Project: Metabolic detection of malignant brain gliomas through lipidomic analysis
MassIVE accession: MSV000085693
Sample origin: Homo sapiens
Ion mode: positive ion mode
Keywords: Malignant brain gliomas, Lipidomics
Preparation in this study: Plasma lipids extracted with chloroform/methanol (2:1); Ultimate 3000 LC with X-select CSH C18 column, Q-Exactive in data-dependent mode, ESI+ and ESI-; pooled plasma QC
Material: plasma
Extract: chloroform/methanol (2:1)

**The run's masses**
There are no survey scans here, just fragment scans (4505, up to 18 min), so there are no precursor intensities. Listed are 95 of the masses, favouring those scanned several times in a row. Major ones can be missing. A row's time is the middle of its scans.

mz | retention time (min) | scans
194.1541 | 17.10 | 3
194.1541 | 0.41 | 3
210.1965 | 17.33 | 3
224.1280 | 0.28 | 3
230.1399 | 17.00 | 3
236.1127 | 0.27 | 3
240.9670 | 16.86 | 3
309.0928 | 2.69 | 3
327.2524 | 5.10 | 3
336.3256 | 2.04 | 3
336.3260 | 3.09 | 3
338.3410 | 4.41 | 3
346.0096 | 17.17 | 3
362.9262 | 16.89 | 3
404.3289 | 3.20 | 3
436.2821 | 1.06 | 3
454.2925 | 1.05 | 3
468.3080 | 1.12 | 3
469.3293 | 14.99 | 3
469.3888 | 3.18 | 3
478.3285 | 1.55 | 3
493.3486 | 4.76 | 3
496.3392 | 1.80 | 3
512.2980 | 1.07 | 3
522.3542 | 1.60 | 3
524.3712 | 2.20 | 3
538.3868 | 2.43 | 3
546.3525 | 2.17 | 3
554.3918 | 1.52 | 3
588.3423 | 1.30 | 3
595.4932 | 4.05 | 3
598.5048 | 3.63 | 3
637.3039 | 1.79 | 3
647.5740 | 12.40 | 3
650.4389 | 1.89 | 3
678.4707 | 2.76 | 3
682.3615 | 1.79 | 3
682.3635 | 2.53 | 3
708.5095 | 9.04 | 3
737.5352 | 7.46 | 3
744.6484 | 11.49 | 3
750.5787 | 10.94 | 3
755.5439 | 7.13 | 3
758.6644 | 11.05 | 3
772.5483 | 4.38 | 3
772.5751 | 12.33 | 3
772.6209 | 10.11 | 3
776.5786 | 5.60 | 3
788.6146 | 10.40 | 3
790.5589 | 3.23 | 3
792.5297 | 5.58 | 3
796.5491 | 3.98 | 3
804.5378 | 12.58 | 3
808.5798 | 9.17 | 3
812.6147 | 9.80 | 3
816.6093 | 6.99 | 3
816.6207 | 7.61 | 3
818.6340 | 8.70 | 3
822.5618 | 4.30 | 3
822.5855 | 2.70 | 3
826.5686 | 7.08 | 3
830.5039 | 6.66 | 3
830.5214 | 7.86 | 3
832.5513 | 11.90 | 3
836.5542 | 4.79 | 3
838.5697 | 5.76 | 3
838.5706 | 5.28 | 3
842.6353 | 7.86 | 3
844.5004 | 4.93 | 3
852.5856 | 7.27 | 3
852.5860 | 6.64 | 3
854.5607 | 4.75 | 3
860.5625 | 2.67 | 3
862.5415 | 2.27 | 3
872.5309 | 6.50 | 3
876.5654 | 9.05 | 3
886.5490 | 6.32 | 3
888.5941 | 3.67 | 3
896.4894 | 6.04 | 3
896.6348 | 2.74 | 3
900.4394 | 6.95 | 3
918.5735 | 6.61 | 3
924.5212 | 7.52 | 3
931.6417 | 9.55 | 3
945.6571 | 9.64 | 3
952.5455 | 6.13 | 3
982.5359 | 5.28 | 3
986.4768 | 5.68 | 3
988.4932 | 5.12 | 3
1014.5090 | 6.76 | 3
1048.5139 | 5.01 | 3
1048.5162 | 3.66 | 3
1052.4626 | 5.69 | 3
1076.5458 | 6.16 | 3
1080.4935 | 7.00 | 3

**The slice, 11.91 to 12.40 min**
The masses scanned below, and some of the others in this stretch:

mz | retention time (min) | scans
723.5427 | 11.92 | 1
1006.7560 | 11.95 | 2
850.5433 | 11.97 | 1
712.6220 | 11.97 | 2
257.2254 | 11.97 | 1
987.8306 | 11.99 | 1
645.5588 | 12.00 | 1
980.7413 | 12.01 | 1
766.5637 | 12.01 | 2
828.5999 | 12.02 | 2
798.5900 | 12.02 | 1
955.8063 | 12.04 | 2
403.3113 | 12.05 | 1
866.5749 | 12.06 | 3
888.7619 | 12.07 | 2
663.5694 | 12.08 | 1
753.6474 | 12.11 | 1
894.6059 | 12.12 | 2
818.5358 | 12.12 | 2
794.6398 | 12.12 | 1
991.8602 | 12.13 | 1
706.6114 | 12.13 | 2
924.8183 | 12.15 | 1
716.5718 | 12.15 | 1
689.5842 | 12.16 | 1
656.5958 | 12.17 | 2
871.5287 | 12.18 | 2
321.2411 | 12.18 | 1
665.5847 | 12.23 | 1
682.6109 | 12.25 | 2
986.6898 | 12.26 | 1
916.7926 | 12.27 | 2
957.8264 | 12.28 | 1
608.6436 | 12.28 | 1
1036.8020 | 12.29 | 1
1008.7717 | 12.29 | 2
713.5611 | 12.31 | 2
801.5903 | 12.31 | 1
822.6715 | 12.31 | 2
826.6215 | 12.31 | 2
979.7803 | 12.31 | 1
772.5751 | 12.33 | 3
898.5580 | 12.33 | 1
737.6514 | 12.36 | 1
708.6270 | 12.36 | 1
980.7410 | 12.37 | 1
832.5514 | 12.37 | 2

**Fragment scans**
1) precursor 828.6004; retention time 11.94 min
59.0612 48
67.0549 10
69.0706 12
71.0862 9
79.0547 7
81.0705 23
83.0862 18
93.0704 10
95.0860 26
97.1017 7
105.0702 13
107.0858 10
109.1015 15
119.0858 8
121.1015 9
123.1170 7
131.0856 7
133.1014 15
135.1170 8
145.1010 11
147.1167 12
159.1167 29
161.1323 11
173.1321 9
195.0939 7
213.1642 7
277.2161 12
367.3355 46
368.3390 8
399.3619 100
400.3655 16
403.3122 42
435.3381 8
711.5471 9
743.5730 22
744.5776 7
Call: Small ions: 161.1323 C12H17+, 159.1167 C12H15+, 147.1167 C11H15+, 145.1010 C11H13+, 135.1170 C10H15+, 133.1014 C10H13+, 131.0856 C10H11+, 123.1170 C9H15+, 121.1015 C9H13+, 119.0858 C9H11+, 109.1015 C8H13+, 107.0858 C8H11+, 105.0702 C8H9+, 97.1017 C7H13+, 95.0860 C7H11+, 93.0704 C7H9+, 83.0862 C6H11+, 81.0705 C6H9+, 79.0547 C6H7+, 71.0862 C5H11+, 69.0706 C5H9+, 67.0549 C5H7+, 59.0612 C2H7N2+. No confident formula. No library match.

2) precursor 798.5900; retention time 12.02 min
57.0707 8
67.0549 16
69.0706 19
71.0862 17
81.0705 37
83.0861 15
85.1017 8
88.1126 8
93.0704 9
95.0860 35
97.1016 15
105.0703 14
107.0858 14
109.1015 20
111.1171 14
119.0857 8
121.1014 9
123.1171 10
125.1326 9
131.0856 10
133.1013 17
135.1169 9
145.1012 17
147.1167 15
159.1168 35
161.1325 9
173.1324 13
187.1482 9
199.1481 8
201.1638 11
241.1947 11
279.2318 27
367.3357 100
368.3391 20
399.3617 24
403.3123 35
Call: Small ions: 173.1324 C13H17+, 161.1325 C12H17+, 159.1168 C12H15+, 147.1167 C11H15+, 145.1012 C11H13+, 135.1169 C10H15+, 133.1013 C10H13+, 131.0856 C10H11+, 125.1326 C9H17+, 123.1171 C9H15+, 121.1014 C9H13+, 119.0857 C9H11+, 111.1171 C8H15+, 109.1015 C8H13+, 107.0858 C8H11+, 105.0703 C8H9+, 97.1016 C7H13+, 95.0860 C7H11+, 93.0704 C7H9+, 88.1126 C5H14N+, 85.1017 C6H13+, 83.0861 C6H11+, 81.0705 C6H9+, 71.0862 C5H11+, 69.0706 C5H9+, 67.0549 C5H7+, 57.0707 C4H9+. No confident formula. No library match.

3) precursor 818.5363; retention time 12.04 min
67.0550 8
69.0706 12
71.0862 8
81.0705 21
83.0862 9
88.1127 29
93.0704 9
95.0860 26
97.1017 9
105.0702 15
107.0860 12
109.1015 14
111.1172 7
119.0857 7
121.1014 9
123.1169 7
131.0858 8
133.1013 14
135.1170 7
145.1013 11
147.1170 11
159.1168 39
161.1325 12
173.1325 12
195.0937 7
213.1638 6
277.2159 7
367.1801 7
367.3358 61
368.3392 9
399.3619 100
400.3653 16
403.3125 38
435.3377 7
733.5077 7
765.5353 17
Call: Small ions: 173.1325 C13H17+, 161.1325 C12H17+, 159.1168 C12H15+, 147.1170 C11H15+, 145.1013 C11H13+, 135.1170 C10H15+, 133.1013 C10H13+, 131.0858 C10H11+, 123.1169 C9H15+, 121.1014 C9H13+, 119.0857 C9H11+, 111.1172 C8H15+, 109.1015 C8H13+, 107.0860 C8H11+, 105.0702 C8H9+, 97.1017 C7H13+, 95.0860 C7H11+, 93.0704 C7H9+, 88.1127 C5H14N+, 83.0862 C6H11+, 81.0705 C6H9+, 71.0862 C5H11+, 69.0706 C5H9+, 67.0550 C5H7+. No confident formula. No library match.

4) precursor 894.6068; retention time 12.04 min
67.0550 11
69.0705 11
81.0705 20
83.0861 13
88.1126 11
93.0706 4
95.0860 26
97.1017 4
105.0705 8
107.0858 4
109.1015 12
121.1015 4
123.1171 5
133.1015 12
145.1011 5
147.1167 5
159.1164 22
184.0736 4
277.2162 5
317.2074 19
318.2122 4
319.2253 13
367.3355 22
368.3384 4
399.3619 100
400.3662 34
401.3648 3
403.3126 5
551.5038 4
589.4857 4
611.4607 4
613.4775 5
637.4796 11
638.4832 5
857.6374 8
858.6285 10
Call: Small ions: 147.1167 C11H15+, 133.1015 C10H13+, 109.1015 C8H13+, 105.0705 C8H9+, 95.0860 C7H11+, 88.1126 C5H14N+, 83.0861 C6H11+, 81.0705 C6H9+, 69.0705 C5H9+, 67.0550 C5H7+. No confident formula. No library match.

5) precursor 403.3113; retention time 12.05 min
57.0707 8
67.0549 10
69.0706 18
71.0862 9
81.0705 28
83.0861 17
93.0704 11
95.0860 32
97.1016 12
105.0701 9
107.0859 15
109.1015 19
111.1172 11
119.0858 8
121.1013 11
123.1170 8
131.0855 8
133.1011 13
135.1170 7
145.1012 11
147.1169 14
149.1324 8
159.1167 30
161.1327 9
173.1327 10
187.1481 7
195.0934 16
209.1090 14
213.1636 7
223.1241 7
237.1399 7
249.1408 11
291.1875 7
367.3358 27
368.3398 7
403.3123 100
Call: Losses from the precursor: HCl to 367.3358. Small ions: 173.1327 C13H17+, 161.1327 C12H17+, 159.1167 C12H15+, 149.1324 C11H17+, 147.1169 C11H15+, 145.1012 C11H13+, 135.1170 C10H15+, 133.1011 C10H13+, 131.0855 C10H11+, 123.1170 C9H15+, 121.1013 C9H13+, 119.0858 C9H11+, 111.1172 C8H15+, 109.1015 C8H13+, 107.0859 C8H11+, 105.0701 C8H9+, 97.1016 C7H13+, 95.0860 C7H11+, 93.0704 C7H9+, 83.0861 C6H11+, 81.0705 C6H9+, 71.0862 C5H11+, 69.0706 C5H9+, 67.0549 C5H7+, 57.0707 C4H9+. Candidate ion formulas, none certain: C28H39N2+ 0.17. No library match.

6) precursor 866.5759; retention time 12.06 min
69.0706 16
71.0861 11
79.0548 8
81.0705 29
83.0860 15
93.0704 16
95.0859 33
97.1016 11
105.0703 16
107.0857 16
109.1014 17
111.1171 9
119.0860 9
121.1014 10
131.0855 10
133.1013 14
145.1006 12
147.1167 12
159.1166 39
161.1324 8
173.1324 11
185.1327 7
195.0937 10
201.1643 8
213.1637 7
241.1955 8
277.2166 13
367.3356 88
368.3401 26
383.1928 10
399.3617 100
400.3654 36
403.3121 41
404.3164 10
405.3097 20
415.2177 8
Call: Small ions: 173.1324 C13H17+, 161.1324 C12H17+, 159.1166 C12H15+, 147.1167 C11H15+, 133.1013 C10H13+, 131.0855 C10H11+, 121.1014 C9H13+, 119.0860 C9H11+, 111.1171 C8H15+, 109.1014 C8H13+, 107.0857 C8H11+, 105.0703 C8H9+, 97.1016 C7H13+, 95.0859 C7H11+, 93.0704 C7H9+, 83.0860 C6H11+, 81.0705 C6H9+, 79.0548 C6H7+, 71.0861 C5H11+, 69.0706 C5H9+. No confident formula. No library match.

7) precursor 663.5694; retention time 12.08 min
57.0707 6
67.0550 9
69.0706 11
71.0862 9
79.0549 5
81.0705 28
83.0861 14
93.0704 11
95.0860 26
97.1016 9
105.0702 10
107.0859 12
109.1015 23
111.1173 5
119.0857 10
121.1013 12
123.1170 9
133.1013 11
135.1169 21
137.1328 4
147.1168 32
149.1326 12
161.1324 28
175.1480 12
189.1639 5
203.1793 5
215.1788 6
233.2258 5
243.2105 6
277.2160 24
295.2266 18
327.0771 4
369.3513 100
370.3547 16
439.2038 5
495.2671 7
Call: Ion C45H75O3+, likely [M+H]+ of C45H74O3; structure open. Class: Steroids and steroid derivatives.
Fragment ions:
m/z 57.0707 C4H9+
m/z 67.0550 C5H7+
m/z 69.0706 C5H9+
m/z 71.0862 C5H11+
m/z 79.0549 C6H7+
m/z 81.0705 C6H9+
m/z 83.0861 C6H11+
m/z 93.0704 C7H9+
m/z 95.0860 C7H11+
m/z 97.1016 C7H13+
m/z 105.0702 C8H9+
m/z 107.0859 C8H11+
m/z 109.1015 C8H13+
m/z 111.1173 C8H15+
m/z 119.0857 C9H11+
m/z 121.1013 C9H13+
m/z 123.1170 C9H15+
m/z 133.1013 C10H13+
m/z 135.1169 C10H15+
m/z 137.1328 C10H17+
m/z 147.1168 C11H15+
m/z 149.1326 C11H17+
m/z 161.1324 C12H17+
m/z 175.1480 C13H19+
m/z 189.1639 C14H21+
m/z 203.1793 C15H23+
m/z 215.1788 C16H23+
m/z 233.2258 C17H29+
m/z 243.2105 C18H27+
m/z 277.2160 C18H29O2+
m/z 295.2266 C18H31O3+
m/z 369.3513 C27H45+

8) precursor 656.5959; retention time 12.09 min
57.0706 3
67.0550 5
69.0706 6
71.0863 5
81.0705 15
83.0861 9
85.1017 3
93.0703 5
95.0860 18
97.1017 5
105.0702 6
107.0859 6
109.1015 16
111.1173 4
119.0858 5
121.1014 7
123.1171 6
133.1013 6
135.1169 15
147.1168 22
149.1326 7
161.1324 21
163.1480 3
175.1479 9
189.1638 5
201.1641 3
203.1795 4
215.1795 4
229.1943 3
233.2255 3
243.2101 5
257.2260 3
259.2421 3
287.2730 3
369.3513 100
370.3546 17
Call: Candidate ion formulas, none certain: C43H78NO3+ 0.81. Under C43H78NO3+: fragments: 369.3513 C27H45+, 243.2101 C18H27+, 215.1795 C16H23+, 203.1795 C15H23+, 189.1638 C14H21+, 175.1479 C13H19+, 161.1324 C12H17+, 149.1326 C11H17+, 147.1168 C11H15+, 135.1169 C10H15+, 133.1013 C10H13+, 123.1171 C9H15+, 121.1014 C9H13+, 119.0858 C9H11+, 109.1015 C8H13+, 107.0859 C8H11+, 105.0702 C8H9+, 97.1017 C7H13+, 95.0860 C7H11+, 93.0703 C7H9+, 83.0861 C6H11+, 81.0705 C6H9+, 71.0863 C5H11+, 69.0706 C5H9+, 67.0550 C5H7+. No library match.

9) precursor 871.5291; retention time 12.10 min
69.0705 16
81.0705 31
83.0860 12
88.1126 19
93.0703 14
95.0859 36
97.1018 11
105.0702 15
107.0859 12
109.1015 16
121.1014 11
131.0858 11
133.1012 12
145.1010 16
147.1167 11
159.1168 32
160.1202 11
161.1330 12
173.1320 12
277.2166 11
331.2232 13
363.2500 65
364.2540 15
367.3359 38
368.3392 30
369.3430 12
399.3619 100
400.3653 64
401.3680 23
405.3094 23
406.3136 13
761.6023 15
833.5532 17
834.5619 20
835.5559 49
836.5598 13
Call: Losses from the precursor: HCl to 835.5559. Small ions: 161.1330 C12H17+, 159.1168 C12H15+, 147.1167 C11H15+, 145.1010 C11H13+, 133.1012 C10H13+, 131.0858 C10H11+, 121.1014 C9H13+, 109.1015 C8H13+, 107.0859 C8H11+, 105.0702 C8H9+, 97.1018 C7H13+, 95.0859 C7H11+, 93.0703 C7H9+, 88.1126 C5H14N+, 83.0860 C6H11+, 81.0705 C6H9+, 69.0705 C5H9+. No confident formula. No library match.

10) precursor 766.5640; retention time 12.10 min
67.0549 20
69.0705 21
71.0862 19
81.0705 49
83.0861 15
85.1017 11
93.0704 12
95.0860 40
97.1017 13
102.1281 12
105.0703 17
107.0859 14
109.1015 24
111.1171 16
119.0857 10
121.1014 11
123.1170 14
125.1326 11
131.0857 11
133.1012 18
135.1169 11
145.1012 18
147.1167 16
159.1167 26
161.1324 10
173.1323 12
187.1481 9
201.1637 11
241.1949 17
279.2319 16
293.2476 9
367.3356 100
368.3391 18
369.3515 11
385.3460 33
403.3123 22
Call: Small ions: 173.1323 C13H17+, 161.1324 C12H17+, 159.1167 C12H15+, 147.1167 C11H15+, 145.1012 C11H13+, 135.1169 C10H15+, 133.1012 C10H13+, 131.0857 C10H11+, 125.1326 C9H17+, 123.1170 C9H15+, 121.1014 C9H13+, 119.0857 C9H11+, 111.1171 C8H15+, 109.1015 C8H13+, 107.0859 C8H11+, 105.0703 C8H9+, 102.1281 C6H16N+, 97.1017 C7H13+, 95.0860 C7H11+, 93.0704 C7H9+, 85.1017 C6H13+, 83.0861 C6H11+, 81.0705 C6H9+, 71.0862 C5H11+, 69.0705 C5H9+, 67.0549 C5H7+. No confident formula. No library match.

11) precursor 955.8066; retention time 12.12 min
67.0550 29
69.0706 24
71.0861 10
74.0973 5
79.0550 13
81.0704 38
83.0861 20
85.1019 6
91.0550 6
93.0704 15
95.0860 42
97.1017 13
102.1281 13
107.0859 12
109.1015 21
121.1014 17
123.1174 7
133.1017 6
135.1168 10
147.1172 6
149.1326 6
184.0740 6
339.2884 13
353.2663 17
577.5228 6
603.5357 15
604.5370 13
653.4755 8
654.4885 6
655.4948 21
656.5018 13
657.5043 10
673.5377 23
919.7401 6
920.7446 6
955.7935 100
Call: Ion formula probably C59H107N2O7+. Another ion of the same compound would help confirm this.
Fragment ions:
m/z 67.0550 C5H7+
m/z 69.0706 C5H9+
m/z 71.0861 C5H11+
m/z 74.0973 C4H12N+
m/z 79.0550 C6H7+
m/z 81.0704 C6H9+
m/z 83.0861 C6H11+
m/z 85.1019 C6H13+
m/z 91.0550 C7H7+
m/z 93.0704 C7H9+
m/z 95.0860 C7H11+
m/z 97.1017 C7H13+
m/z 102.1281 C6H16N+
m/z 107.0859 C8H11+
m/z 109.1015 C8H13+
m/z 121.1014 C9H13+
m/z 123.1174 C9H15+
m/z 133.1017 C10H13+
m/z 135.1168 C10H15+
m/z 147.1172 C11H15+
m/z 149.1326 C11H17+
m/z 339.2884 C21H39O3+
m/z 353.2663 C16H37N2O6+
m/z 577.5228 C37H69O4+
m/z 654.4885 C41H66O6+•
m/z 655.4948 C41H67O6+
m/z 656.5018 C41H68O6+•

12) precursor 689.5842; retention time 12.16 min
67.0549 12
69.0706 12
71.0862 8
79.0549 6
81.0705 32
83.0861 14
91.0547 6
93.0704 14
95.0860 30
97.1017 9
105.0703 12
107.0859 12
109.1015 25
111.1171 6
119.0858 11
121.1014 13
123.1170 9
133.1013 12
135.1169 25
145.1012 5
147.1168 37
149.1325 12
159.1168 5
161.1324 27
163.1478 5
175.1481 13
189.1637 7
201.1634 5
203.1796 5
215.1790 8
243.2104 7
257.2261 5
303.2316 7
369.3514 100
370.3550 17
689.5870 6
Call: Probably CE 20:4;O, C47H76O3, as [M+H]+.
Fragment ions:
m/z 67.0549 C5H7+
m/z 69.0706 C5H9+
m/z 71.0862 C5H11+
m/z 79.0549 C6H7+
m/z 81.0705 C6H9+
m/z 83.0861 C6H11+
m/z 91.0547 C7H7+
m/z 93.0704 C7H9+
m/z 95.0860 C7H11+
m/z 97.1017 C7H13+
m/z 105.0703 C8H9+
m/z 107.0859 C8H11+
m/z 109.1015 C8H13+
m/z 111.1171 C8H15+
m/z 119.0858 C9H11+
m/z 121.1014 C9H13+
m/z 123.1170 C9H15+
m/z 133.1013 C10H13+
m/z 135.1169 C10H15+
m/z 145.1012 C11H13+
m/z 147.1168 C11H15+
m/z 149.1325 C11H17+
m/z 159.1168 C12H15+
m/z 161.1324 C12H17+
m/z 163.1478 C12H19+
m/z 175.1481 C13H19+
m/z 189.1637 C14H21+
m/z 201.1634 C15H21+
m/z 203.1796 C15H23+
m/z 215.1790 C16H23+
m/z 243.2104 C18H27+
m/z 257.2261 C19H29+
m/z 303.2316 C20H31O2+
m/z 369.3514 C27H45+
m/z 689.5870 C47H77O3+ precursor

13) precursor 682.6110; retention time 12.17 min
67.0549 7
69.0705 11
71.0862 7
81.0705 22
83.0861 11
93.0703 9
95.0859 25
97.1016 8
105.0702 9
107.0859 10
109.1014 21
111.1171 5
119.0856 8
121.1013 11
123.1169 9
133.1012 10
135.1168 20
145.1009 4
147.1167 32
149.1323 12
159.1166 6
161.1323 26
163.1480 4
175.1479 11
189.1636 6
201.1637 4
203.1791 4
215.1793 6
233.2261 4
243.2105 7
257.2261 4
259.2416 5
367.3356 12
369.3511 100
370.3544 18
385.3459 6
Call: Probably CE 18:2;O, C45H76O3, as [M+NH4]+.
Fragment ions:
m/z 67.0549 C5H7+
m/z 69.0705 C5H9+
m/z 71.0862 C5H11+
m/z 81.0705 C6H9+
m/z 83.0861 C6H11+
m/z 93.0703 C7H9+
m/z 95.0859 C7H11+
m/z 97.1016 C7H13+
m/z 105.0702 C8H9+
m/z 107.0859 C8H11+
m/z 109.1014 C8H13+
m/z 111.1171 C8H15+
m/z 119.0856 C9H11+
m/z 121.1013 C9H13+
m/z 123.1169 C9H15+
m/z 133.1012 C10H13+
m/z 135.1168 C10H15+
m/z 145.1009 C11H13+
m/z 147.1167 C11H15+
m/z 149.1323 C11H17+
m/z 159.1166 C12H15+
m/z 161.1323 C12H17+
m/z 175.1479 C13H19+
m/z 189.1636 C14H21+
m/z 201.1637 C15H21+
m/z 203.1791 C15H23+
m/z 215.1793 C16H23+
m/z 233.2261 C17H29+
m/z 243.2105 C18H27+
m/z 257.2261 C19H29+
m/z 259.2416 C19H31+
m/z 367.3356 C27H43+
m/z 369.3511 C27H45+
m/z 385.3459 C27H45O+

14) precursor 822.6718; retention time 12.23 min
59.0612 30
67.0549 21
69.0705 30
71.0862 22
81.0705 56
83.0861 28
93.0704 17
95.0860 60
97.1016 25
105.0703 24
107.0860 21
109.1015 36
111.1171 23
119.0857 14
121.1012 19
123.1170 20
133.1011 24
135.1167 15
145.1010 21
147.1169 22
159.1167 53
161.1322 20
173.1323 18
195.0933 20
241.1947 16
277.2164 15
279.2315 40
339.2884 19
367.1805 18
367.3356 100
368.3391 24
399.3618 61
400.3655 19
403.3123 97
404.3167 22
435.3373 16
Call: Small ions: 161.1322 C12H17+, 159.1167 C12H15+, 147.1169 C11H15+, 145.1010 C11H13+, 135.1167 C10H15+, 133.1011 C10H13+, 123.1170 C9H15+, 121.1012 C9H13+, 119.0857 C9H11+, 111.1171 C8H15+, 109.1015 C8H13+, 107.0860 C8H11+, 105.0703 C8H9+, 97.1016 C7H13+, 95.0860 C7H11+, 93.0704 C7H9+, 83.0861 C6H11+, 81.0705 C6H9+, 71.0862 C5H11+, 69.0705 C5H9+, 67.0549 C5H7+, 59.0612 C2H7N2+. No confident formula. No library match.

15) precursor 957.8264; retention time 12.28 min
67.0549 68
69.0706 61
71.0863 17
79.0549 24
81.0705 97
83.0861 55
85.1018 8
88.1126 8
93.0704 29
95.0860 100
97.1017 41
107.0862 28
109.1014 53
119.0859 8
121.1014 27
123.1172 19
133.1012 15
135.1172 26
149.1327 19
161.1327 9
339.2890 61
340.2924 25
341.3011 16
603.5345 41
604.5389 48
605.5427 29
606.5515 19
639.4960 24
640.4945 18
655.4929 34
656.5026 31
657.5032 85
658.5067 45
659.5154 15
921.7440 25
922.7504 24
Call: Small ions: 161.1327 C12H17+, 149.1327 C11H17+, 135.1172 C10H15+, 133.1012 C10H13+, 123.1172 C9H15+, 121.1014 C9H13+, 119.0859 C9H11+, 109.1014 C8H13+, 107.0862 C8H11+, 97.1017 C7H13+, 95.0860 C7H11+, 93.0704 C7H9+, 88.1126 C5H14N+, 85.1018 C6H13+, 83.0861 C6H11+, 81.0705 C6H9+, 79.0549 C6H7+, 71.0863 C5H11+, 69.0706 C5H9+, 67.0549 C5H7+. No confident formula. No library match.

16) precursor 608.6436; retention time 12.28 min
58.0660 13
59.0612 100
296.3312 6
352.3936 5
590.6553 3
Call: Small ions: 59.0612 C2H7N2+, 58.0660 C3H8N+. Candidate ion formulas, none certain: C39H82N3O+ 0.15. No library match.

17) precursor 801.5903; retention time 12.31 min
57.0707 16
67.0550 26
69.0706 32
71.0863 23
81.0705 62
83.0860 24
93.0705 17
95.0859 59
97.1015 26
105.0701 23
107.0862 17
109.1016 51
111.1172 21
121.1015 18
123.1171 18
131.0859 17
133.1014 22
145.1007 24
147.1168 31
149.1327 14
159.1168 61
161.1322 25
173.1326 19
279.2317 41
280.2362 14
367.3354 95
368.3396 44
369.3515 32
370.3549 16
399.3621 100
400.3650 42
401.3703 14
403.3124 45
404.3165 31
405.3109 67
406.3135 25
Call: Small ions: 173.1326 C13H17+, 161.1322 C12H17+, 159.1168 C12H15+, 149.1327 C11H17+, 147.1168 C11H15+, 133.1014 C10H13+, 131.0859 C10H11+, 123.1171 C9H15+, 121.1015 C9H13+, 111.1172 C8H15+, 109.1016 C8H13+, 107.0862 C8H11+, 105.0701 C8H9+, 97.1015 C7H13+, 95.0859 C7H11+, 93.0705 C7H9+, 83.0860 C6H11+, 81.0705 C6H9+, 71.0863 C5H11+, 69.0706 C5H9+, 67.0550 C5H7+, 57.0707 C4H9+. No confident formula. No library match.

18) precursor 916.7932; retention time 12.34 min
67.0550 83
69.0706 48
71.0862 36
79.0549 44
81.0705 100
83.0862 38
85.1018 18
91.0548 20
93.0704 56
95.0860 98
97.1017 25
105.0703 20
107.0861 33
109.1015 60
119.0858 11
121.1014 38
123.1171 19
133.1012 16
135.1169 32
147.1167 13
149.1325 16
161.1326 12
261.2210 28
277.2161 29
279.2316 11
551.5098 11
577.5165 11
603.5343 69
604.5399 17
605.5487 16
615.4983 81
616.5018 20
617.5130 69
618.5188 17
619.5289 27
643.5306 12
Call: Ion formula probably C57H106NO7+.
Fragment ions:
m/z 67.0550 C5H7+
m/z 69.0706 C5H9+
m/z 71.0862 C5H11+
m/z 79.0549 C6H7+
m/z 81.0705 C6H9+
m/z 83.0862 C6H11+
m/z 85.1018 C6H13+
m/z 91.0548 C7H7+
m/z 93.0704 C7H9+
m/z 95.0860 C7H11+
m/z 97.1017 C7H13+
m/z 105.0703 C8H9+
m/z 107.0861 C8H11+
m/z 109.1015 C8H13+
m/z 119.0858 C9H11+
m/z 121.1014 C9H13+
m/z 123.1171 C9H15+
m/z 133.1012 C10H13+
m/z 135.1169 C10H15+
m/z 147.1167 C11H15+
m/z 149.1325 C11H17+
m/z 161.1326 C12H17+
m/z 261.2210 C18H29O+
m/z 277.2161 C18H29O2+
m/z 279.2316 C18H31O2+
m/z 551.5098 C38H65NO+•
m/z 603.5343 C39H71O4+
m/z 605.5487 C39H73O4+
m/z 615.4983 C39H67O5+
m/z 617.5130 C39H69O5+
m/z 619.5289 C39H71O5+
m/z 643.5306 C41H71O5+

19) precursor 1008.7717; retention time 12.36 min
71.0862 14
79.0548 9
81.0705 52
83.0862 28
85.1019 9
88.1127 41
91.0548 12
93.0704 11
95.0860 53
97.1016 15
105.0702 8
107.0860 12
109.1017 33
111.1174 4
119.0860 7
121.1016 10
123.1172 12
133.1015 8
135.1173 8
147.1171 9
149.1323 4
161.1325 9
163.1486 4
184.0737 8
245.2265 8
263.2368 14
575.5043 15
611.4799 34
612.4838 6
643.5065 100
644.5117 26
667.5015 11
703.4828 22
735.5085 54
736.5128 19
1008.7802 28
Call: Small ions: 161.1325 C12H17+, 147.1171 C11H15+, 135.1173 C10H15+, 133.1015 C10H13+, 123.1172 C9H15+, 121.1016 C9H13+, 119.0860 C9H11+, 109.1017 C8H13+, 107.0860 C8H11+, 105.0702 C8H9+, 97.1016 C7H13+, 95.0860 C7H11+, 93.0704 C7H9+, 91.0548 C7H7+, 88.1127 C5H14N+, 85.1019 C6H13+, 83.0862 C6H11+, 81.0705 C6H9+, 79.0548 C6H7+, 71.0862 C5H11+. No confident formula. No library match.

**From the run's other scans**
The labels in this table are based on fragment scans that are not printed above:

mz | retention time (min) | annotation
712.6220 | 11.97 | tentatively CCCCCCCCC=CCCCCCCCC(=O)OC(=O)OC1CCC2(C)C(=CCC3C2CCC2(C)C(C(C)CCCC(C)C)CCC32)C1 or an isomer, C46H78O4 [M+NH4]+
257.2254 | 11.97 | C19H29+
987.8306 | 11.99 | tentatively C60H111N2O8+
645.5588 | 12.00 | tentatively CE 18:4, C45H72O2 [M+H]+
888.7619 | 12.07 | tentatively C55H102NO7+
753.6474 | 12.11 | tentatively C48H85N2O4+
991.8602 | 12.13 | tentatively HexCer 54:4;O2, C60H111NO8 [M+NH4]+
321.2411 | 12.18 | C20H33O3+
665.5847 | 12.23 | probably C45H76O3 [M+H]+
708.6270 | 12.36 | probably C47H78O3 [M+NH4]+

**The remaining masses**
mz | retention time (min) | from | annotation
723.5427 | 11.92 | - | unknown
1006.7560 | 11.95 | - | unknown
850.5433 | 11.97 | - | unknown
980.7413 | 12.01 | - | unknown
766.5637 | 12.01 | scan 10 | unknown
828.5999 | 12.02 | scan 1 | unknown
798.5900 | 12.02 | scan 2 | unknown
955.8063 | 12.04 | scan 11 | tentatively C59H107N2O7+
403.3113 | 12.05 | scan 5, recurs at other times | unknown (perhaps background, or a peak's tail)
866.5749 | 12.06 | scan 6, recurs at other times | unknown (perhaps background, or a peak's tail)
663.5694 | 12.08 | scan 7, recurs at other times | probably C45H74O3 [M+H]+ (perhaps background, or a peak's tail)
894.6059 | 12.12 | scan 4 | unknown
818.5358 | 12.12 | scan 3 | unknown
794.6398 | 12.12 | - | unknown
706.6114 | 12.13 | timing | probably [M+NH4]+ of the molecule that gives 689.5842 (likely CE 20:4;O)
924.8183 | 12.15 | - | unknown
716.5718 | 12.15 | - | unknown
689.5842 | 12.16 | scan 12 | likely CE 20:4;O, C47H76O3 [M+H]+
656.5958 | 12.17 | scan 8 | unknown
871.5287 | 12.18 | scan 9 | unknown
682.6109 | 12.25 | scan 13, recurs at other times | likely CE 18:2;O, C45H76O3 [M+NH4]+ (perhaps background, or a peak's tail)
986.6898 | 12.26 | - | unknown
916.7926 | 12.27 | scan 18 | tentatively C57H106NO7+
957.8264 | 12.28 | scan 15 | unknown
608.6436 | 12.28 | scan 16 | unknown
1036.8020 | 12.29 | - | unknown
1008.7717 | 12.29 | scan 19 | unknown
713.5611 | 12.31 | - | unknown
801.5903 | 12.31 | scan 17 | unknown
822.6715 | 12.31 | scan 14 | unknown
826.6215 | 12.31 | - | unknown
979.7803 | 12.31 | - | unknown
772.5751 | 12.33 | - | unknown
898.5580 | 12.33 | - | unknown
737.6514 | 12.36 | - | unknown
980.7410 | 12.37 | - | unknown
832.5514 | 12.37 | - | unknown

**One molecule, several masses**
- At 12.16 min, 2 masses probably come from one molecule, likely CE 20:4;O (C47H76O3): 689.5842 [M+H]+ and 706.6114 [M+NH4]+.